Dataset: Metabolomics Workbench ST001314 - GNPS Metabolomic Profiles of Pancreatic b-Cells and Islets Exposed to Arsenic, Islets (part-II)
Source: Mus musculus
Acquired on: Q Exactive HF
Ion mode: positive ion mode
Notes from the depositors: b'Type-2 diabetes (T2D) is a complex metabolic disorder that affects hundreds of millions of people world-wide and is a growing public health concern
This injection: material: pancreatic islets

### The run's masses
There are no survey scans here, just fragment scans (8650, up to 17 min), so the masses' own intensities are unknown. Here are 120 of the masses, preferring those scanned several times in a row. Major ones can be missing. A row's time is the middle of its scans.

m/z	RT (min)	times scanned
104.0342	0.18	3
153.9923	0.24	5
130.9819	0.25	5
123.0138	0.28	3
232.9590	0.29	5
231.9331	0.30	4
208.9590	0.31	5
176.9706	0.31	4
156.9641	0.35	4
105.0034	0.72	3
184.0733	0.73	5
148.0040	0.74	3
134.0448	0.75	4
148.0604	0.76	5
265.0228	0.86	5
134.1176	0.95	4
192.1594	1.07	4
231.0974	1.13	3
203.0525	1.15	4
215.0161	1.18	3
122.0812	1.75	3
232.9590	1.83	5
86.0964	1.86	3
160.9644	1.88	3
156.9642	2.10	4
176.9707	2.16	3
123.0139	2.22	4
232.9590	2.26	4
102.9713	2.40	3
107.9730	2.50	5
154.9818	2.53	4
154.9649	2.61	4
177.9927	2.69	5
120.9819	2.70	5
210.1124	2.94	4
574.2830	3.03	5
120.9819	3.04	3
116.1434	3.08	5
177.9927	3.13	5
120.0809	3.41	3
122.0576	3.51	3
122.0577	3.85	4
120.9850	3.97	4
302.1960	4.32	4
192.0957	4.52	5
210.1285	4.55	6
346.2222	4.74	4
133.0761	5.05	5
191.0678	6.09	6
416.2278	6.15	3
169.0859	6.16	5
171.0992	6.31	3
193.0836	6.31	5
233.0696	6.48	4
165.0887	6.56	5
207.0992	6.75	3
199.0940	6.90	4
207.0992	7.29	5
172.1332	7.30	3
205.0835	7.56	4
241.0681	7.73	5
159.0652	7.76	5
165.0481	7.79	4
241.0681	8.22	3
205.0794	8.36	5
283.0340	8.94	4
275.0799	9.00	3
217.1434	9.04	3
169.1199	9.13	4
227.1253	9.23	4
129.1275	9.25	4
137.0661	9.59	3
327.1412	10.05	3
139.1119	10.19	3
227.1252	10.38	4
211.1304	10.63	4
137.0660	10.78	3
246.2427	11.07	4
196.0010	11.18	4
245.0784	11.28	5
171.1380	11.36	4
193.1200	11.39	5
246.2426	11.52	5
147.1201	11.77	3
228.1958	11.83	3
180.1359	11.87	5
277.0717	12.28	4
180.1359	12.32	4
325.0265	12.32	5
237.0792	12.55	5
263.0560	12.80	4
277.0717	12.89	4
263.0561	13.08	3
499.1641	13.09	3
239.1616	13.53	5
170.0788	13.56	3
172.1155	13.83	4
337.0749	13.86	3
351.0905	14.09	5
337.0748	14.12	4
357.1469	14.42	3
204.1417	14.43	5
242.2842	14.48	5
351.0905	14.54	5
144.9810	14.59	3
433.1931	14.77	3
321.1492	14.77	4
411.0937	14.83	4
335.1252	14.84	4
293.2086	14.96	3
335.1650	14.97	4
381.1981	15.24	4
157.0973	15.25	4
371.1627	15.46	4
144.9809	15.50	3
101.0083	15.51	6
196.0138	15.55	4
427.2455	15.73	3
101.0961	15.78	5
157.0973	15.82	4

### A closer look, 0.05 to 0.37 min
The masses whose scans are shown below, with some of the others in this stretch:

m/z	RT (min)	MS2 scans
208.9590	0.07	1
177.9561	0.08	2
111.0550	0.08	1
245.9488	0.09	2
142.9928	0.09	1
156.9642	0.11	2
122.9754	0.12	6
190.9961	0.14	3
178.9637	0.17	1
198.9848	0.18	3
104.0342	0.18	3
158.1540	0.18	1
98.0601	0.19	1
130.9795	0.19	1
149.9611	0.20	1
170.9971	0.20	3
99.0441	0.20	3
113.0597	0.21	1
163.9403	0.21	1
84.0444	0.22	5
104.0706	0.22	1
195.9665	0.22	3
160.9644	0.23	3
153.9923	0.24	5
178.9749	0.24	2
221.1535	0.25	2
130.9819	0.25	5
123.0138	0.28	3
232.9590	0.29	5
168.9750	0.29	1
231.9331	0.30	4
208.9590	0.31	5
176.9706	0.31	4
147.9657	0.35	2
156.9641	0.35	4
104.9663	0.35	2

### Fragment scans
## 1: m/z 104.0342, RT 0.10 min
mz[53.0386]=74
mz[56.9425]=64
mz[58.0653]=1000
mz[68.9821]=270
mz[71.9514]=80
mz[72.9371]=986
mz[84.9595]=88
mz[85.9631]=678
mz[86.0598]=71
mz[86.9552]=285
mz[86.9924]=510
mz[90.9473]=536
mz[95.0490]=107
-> Best ion formula, uncertain: C3H6NO3+. Some main peaks are unassigned, so the spectrum may be mixed.

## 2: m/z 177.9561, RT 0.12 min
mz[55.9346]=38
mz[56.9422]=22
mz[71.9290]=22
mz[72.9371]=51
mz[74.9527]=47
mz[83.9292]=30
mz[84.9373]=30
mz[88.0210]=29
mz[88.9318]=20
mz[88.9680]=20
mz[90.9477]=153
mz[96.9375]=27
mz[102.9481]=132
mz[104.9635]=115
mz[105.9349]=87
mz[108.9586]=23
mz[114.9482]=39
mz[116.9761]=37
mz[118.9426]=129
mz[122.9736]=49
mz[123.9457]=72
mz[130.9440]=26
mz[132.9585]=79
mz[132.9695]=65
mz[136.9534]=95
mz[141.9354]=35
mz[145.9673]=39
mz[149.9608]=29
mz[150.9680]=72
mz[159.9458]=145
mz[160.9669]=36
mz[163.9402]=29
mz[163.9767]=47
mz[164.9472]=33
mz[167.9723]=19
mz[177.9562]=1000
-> Likely inorganic or metal-containing ion. Estimated probability 0.80.

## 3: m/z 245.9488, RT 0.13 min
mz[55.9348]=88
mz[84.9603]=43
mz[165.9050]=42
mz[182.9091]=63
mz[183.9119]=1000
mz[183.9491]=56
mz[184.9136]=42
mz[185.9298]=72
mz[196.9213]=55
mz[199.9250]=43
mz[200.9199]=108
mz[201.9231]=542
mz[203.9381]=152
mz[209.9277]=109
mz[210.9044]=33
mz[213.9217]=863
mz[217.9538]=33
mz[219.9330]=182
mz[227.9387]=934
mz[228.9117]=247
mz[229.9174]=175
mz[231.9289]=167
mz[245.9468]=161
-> Likely inorganic or metal-containing ion. Estimated probability 0.80.

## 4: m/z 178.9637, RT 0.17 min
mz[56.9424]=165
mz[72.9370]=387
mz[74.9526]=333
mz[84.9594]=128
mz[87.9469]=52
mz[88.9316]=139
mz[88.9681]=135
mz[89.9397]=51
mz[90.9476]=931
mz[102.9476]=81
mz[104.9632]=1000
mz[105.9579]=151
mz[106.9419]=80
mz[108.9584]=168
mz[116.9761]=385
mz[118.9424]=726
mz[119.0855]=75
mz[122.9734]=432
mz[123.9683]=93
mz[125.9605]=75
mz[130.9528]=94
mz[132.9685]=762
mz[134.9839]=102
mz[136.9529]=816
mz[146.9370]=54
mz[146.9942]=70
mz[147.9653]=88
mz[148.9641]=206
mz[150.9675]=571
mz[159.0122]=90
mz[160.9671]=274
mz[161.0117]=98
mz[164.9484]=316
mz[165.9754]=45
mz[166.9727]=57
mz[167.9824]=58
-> Likely inorganic or metal-containing ion. Estimated probability 0.80.

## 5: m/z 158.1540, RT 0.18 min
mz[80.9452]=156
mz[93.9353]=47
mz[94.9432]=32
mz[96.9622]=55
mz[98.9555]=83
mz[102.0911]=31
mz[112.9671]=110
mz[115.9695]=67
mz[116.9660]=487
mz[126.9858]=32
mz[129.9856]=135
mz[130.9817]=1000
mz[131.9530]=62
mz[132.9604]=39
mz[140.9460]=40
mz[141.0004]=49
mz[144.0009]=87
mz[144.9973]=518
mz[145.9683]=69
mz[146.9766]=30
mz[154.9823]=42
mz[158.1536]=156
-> Best ion formula, uncertain: C9H20NO+. This spectrum alone may not be enough to confirm it. Some main peaks are unassigned, so the spectrum may be mixed.

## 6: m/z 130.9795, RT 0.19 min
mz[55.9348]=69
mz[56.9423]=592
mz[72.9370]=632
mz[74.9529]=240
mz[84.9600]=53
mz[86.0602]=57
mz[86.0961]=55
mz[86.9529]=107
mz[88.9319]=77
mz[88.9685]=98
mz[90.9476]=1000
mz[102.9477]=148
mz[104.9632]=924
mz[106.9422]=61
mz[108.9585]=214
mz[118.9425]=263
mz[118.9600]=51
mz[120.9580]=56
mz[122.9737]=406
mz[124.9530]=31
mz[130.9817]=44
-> Likely inorganic or metal-containing ion. Estimated probability 0.65.

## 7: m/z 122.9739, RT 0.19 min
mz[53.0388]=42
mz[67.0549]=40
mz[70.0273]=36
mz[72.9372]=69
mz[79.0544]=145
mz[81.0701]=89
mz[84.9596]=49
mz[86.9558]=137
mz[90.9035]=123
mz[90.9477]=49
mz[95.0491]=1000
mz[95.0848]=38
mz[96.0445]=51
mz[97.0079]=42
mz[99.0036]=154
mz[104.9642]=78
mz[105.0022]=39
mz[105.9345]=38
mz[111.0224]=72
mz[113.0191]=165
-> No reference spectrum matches. Formula: undetermined.

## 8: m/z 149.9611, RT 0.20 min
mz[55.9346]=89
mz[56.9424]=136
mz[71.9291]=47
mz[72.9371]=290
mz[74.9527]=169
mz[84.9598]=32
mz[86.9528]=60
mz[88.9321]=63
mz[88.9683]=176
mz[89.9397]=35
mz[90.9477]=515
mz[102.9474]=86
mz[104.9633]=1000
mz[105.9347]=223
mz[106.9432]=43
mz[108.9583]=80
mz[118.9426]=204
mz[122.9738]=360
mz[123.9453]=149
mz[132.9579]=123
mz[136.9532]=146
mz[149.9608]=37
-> Likely inorganic or metal-containing ion. Estimated probability 0.80.

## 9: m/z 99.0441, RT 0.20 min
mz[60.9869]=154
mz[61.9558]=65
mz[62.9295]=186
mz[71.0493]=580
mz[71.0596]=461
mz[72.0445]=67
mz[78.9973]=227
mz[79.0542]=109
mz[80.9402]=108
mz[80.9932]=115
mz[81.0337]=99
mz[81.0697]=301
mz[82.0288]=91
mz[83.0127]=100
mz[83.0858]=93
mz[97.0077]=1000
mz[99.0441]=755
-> Best ion formula, uncertain: C5H7O2+.

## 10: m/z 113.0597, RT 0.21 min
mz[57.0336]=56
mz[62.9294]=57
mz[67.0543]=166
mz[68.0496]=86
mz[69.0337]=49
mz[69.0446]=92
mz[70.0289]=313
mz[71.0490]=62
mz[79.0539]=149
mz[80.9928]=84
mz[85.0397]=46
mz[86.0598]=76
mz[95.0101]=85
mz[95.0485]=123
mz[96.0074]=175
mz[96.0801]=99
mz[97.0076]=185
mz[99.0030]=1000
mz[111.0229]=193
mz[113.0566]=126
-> Likely formula C6H8O2 ([M+H]+, ion C6H9O2+).

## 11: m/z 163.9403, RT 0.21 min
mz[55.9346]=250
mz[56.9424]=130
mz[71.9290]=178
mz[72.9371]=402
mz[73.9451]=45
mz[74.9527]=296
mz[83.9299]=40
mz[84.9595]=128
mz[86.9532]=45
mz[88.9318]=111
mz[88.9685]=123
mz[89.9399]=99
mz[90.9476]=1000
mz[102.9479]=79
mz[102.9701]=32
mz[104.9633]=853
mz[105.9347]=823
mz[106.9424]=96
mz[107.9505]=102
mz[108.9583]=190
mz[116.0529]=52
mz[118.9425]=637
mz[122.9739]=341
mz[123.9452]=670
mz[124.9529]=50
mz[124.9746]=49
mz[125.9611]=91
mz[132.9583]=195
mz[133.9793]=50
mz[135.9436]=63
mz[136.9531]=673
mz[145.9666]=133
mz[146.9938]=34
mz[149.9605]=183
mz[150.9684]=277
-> Likely inorganic or metal-containing ion. Estimated probability 0.80.

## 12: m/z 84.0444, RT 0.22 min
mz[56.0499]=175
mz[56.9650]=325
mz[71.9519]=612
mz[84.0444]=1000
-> Best ion formula, uncertain: C4H6NO+. This spectrum alone may not be enough to confirm it.

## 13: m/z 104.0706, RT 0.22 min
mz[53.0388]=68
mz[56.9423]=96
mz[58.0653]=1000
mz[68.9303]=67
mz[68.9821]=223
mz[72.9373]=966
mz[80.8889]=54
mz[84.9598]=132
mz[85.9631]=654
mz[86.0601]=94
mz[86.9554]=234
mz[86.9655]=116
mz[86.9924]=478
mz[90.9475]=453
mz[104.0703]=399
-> Likely formula C4H9NO2 ([M+H]+, ion C4H10NO2+). Some main peaks are unassigned, so the spectrum may be mixed.

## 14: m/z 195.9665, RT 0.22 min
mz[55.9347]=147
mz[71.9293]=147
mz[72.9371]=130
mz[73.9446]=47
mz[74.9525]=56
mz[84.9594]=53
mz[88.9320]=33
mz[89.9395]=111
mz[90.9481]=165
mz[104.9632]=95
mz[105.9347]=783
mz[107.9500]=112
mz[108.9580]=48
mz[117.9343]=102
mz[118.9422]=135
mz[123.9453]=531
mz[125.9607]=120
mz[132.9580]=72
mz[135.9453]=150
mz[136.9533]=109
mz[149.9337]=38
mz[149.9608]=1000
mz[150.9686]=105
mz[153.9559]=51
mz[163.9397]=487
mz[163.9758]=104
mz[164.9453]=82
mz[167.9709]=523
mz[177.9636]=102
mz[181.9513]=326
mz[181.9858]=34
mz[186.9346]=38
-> Likely inorganic or metal-containing ion. Estimated probability 0.80.

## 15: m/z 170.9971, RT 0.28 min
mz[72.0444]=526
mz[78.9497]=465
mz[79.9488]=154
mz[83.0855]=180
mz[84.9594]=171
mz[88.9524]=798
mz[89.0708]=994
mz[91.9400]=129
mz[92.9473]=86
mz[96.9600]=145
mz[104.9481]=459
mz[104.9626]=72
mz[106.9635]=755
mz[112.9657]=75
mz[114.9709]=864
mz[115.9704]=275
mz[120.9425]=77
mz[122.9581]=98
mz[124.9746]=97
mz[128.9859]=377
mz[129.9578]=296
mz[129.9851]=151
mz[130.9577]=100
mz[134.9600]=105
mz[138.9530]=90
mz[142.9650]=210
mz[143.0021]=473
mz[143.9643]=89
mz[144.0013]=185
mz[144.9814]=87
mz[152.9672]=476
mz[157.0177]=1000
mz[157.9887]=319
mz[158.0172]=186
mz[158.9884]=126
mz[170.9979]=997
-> Likely inorganic or metal-containing ion. Estimated probability 0.80.

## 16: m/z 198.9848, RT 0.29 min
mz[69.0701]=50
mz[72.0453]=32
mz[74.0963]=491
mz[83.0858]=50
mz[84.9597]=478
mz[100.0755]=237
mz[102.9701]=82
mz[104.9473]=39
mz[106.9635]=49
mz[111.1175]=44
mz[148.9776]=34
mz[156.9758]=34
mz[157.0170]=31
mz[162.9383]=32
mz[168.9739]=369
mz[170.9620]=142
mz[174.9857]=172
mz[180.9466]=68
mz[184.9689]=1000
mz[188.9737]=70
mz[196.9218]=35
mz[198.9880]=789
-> Likely inorganic or metal-containing ion. Estimated probability 0.80.

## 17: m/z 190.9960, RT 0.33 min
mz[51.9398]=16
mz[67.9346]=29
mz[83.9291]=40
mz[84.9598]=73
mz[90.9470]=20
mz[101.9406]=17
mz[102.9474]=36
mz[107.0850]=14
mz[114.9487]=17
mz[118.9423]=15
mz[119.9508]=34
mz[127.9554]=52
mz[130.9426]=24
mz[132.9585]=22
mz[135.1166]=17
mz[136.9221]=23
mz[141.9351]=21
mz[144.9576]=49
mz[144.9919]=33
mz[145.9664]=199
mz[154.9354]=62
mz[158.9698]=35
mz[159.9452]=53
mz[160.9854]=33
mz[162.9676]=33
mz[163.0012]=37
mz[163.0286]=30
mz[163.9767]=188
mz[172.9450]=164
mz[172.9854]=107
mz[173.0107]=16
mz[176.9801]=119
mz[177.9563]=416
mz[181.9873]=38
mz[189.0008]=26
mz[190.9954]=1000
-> Likely inorganic or metal-containing ion. Estimated probability 0.80.

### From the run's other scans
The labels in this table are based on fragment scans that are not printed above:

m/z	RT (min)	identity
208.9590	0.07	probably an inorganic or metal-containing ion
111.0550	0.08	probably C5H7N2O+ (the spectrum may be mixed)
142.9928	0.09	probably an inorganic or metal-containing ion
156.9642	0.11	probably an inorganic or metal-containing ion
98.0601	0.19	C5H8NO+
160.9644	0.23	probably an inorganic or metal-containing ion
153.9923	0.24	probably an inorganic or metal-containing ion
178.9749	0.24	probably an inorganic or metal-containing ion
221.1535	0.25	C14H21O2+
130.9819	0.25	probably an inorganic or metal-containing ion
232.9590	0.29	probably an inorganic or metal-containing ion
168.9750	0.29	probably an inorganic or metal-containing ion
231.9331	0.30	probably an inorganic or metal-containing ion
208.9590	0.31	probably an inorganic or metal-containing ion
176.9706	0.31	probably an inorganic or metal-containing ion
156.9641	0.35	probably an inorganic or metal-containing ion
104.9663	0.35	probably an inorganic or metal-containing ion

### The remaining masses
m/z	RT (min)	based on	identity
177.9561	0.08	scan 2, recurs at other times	probably an inorganic or metal-containing ion (perhaps background, or a peak's tail)
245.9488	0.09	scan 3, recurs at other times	probably an inorganic or metal-containing ion (perhaps background, or a peak's tail)
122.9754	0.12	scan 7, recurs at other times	not assigned (perhaps background, or a peak's tail)
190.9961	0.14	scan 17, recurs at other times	probably an inorganic or metal-containing ion (perhaps background, or a peak's tail)
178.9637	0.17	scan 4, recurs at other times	probably an inorganic or metal-containing ion (perhaps background, or a peak's tail)
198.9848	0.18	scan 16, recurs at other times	probably an inorganic or metal-containing ion (perhaps background, or a peak's tail)
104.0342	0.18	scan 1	tentatively C3H6NO3+ (the spectrum may be mixed)
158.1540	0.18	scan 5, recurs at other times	tentatively C9H20NO+ (the spectrum may be mixed) (perhaps background, or a peak's tail)
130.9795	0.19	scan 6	probably an inorganic or metal-containing ion
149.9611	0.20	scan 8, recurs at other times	probably an inorganic or metal-containing ion (perhaps background, or a peak's tail)
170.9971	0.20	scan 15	probably an inorganic or metal-containing ion
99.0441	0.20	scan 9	tentatively C5H7O2+
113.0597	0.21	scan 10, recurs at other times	probably C6H8O2 [M+H]+ (perhaps background, or a peak's tail)
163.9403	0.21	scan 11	probably an inorganic or metal-containing ion
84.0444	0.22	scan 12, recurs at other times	tentatively C4H6NO+ (perhaps background, or a peak's tail)
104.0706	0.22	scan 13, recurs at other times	probably C4H9NO2 [M+H]+ (the spectrum may be mixed) (perhaps background, or a peak's tail)
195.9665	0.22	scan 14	probably an inorganic or metal-containing ion
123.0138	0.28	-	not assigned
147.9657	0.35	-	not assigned